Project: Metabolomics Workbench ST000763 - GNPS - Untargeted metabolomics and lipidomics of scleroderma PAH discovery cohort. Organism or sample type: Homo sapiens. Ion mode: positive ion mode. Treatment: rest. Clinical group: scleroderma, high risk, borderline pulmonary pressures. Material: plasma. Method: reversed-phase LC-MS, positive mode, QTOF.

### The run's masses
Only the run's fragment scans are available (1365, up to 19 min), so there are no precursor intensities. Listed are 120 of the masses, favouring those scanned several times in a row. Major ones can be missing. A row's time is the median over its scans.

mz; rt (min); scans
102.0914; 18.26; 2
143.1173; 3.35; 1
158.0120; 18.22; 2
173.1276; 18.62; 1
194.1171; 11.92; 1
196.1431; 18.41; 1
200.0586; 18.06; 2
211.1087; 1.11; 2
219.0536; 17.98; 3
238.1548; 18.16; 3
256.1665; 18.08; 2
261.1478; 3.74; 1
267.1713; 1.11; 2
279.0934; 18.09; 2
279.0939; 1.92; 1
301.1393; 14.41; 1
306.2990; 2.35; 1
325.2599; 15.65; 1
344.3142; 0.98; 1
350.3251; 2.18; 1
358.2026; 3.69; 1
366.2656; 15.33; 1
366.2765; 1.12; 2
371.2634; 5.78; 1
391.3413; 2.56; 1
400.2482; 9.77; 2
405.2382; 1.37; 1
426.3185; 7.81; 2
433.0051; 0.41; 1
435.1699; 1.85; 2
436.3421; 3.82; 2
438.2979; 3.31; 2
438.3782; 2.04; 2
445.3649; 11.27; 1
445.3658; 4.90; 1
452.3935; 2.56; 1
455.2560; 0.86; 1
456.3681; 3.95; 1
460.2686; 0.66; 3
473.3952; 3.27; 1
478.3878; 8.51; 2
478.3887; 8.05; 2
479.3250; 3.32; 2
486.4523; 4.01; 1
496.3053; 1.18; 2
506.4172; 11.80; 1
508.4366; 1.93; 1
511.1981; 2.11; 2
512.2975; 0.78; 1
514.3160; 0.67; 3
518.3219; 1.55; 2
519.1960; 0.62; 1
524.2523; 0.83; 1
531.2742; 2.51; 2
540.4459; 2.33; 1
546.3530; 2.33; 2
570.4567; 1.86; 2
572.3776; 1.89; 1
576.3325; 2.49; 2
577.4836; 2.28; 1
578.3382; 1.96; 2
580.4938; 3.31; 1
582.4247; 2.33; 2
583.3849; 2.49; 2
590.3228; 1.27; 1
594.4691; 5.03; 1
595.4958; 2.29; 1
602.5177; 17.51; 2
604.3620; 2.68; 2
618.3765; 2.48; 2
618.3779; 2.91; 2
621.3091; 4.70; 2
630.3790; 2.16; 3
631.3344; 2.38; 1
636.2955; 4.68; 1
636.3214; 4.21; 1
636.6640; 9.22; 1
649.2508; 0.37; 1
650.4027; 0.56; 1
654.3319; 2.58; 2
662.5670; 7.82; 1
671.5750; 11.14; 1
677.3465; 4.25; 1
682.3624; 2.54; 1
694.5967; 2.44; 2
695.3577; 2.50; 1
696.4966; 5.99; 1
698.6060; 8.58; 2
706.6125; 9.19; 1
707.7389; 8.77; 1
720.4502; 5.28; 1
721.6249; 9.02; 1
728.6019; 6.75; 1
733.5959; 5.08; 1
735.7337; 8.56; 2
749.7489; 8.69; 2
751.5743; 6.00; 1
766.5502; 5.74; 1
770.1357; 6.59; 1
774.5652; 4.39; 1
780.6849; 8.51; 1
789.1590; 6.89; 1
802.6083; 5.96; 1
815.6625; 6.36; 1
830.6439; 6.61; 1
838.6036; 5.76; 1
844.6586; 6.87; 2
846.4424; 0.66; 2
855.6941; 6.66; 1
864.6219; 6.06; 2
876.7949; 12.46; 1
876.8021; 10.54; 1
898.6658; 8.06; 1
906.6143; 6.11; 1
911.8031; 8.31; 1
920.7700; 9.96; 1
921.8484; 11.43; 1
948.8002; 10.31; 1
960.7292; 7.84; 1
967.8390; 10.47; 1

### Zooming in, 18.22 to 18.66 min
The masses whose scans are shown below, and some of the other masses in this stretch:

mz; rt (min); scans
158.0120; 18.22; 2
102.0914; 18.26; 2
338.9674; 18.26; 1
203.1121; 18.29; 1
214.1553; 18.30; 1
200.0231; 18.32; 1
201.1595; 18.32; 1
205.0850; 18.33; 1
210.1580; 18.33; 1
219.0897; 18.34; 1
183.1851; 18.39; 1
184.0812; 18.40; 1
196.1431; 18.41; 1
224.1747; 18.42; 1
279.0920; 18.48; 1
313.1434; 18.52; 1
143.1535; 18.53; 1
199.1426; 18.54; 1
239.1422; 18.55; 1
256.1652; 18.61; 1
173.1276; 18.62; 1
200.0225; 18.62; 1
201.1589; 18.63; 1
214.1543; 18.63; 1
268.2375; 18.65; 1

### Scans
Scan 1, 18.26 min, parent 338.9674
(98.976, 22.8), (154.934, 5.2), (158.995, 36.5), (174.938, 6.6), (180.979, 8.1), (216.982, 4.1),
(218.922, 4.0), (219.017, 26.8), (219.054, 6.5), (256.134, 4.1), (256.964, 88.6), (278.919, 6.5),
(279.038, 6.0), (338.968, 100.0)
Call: Reads as inorganic or metal-containing ion. This scan alone may not settle the call. (p = 0.78)

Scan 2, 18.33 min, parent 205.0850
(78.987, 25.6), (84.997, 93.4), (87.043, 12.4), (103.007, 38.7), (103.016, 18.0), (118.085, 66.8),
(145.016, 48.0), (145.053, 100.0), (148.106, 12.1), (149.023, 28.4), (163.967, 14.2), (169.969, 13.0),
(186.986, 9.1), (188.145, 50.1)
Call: Likely calcium adduct ion: CaC6H17N2O3+. This scan alone may not settle the call. (p = 0.70)

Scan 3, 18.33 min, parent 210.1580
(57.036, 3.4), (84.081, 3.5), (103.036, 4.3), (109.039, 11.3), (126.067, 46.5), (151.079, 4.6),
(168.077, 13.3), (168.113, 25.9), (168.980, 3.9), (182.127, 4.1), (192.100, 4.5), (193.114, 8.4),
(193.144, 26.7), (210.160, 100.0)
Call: Small ions: 109.039 C5H5N2O+, 84.081 C5H10N+.

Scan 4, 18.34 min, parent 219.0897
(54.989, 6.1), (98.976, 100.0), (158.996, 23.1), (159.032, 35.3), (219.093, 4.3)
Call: Reads as metal adduct ion. (p = 0.71)

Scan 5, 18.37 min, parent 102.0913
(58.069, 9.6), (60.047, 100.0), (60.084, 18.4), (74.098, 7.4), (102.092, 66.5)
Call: Tentative composition C5H12NO+.

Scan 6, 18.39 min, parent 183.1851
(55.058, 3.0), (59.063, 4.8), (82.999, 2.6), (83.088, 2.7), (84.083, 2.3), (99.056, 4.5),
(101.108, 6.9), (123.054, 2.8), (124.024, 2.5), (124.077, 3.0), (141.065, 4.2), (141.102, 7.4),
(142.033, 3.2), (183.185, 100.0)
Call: Tentative composition C11H23N2+.

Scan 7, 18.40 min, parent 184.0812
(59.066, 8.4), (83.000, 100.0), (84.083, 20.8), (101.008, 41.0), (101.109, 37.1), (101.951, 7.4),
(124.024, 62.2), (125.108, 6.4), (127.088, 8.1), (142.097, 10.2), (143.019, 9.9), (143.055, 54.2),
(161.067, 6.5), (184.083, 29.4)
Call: Not annotated.

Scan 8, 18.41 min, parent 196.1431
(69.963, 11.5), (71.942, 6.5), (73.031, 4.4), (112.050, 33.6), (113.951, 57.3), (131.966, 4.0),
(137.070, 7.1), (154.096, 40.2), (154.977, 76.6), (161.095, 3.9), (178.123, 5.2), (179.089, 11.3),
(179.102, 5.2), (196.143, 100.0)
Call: Precursor loses C3H6 to 154.096. Small ions: 112.050 C4H6N3O+.

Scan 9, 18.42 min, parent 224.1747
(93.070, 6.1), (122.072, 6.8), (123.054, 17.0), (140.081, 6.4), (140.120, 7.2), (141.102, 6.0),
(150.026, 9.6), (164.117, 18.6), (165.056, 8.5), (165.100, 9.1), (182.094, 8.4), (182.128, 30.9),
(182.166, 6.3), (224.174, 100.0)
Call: [M+H]+ of C12H21N3O; best candidate, uncertain: N-hexyl-1,5-dimethylpyrazole-3-carboxamide, CCCCCCNC(=O)c1cc(C)n(C)n1.

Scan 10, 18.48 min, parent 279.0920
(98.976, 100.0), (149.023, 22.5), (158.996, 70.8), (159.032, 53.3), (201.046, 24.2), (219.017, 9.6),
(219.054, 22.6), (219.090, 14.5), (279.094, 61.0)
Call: Reads as metal adduct ion. (p = 0.56)

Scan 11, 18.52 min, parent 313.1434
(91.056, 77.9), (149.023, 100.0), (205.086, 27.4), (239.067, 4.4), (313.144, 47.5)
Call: Tentative composition C19H21O4+. The call may need more than this one scan. (p = 0.60).
Chance of each structure for C19H20O4 [M+H]+: 0.48 Benzyl butyl phthalate, CCCCOC(=O)c1ccccc1C(=O)OCc1ccccc1; 0.52 other
Peak assignments: 313.144: precursor; 205.086: C12H13O3+; 149.023: C8H5O3+

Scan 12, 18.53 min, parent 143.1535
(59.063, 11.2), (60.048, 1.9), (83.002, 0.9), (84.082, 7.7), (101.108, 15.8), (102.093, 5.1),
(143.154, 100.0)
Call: Ion C8H19N2+, likely [M+H]+ of C8H18N2; structure open. (p = 0.87). Class: Organonitrogen compounds.
Chance of each structure for C8H18N2 [M+H]+: 0.06 N,N'-di(propan-2-yl)ethene-1,2-diamine, CC(C)NC=CNC(C)C; 0.06 N,N'-di(propan-2-yl)ethanimidamide, CC(=NC(C)C)NC(C)C; 0.88 other
Peak assignments: 143.154: precursor; 101.108: C5H13N2+; 84.082: C5H10N+

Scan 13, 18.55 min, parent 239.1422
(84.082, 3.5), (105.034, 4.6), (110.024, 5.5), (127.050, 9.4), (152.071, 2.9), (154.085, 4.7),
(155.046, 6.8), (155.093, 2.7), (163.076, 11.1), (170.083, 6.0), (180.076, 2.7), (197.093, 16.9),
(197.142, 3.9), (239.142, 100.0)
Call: Unassigned.

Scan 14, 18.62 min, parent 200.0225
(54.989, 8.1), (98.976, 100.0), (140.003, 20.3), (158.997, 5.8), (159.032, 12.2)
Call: Likely calcium adduct ion: CaC6H10NO4+. (p = 0.80)

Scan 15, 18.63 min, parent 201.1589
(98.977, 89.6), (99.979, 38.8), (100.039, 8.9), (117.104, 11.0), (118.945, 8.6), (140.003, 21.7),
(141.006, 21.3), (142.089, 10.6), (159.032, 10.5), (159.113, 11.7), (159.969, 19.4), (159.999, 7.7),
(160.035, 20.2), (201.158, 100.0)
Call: Precursor loses C3H6 to 159.113. Small ions: 100.039 C4H6NO2+.

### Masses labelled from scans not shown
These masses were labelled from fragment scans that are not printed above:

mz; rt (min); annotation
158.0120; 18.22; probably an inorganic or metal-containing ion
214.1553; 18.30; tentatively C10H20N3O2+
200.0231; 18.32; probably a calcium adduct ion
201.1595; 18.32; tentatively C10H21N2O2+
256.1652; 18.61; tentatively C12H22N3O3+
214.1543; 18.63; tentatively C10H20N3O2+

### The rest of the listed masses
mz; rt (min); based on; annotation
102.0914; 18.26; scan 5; tentatively C5H12NO+
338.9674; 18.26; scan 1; probably an inorganic or metal-containing ion
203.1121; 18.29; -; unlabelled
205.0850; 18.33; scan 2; probably a calcium adduct ion
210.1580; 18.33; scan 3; unlabelled
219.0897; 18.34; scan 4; probably a metal adduct ion
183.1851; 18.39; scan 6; tentatively C11H23N2+
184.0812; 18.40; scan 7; unlabelled
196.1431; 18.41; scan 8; unlabelled
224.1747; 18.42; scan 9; tentatively N-hexyl-1,5-dimethylpyrazole-3-carboxamide, C12H21N3O [M+H]+
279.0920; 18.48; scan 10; probably a metal adduct ion
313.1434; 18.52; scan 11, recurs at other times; tentatively C19H21O4+ (perhaps background, or a peak's tail)
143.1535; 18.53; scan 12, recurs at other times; probably C8H18N2 [M+H]+ (perhaps background, or a peak's tail)
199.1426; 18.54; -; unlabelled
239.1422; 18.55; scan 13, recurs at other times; unlabelled (perhaps background, or a peak's tail)
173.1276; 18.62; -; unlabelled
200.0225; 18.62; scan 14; probably a calcium adduct ion
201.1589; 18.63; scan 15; unlabelled
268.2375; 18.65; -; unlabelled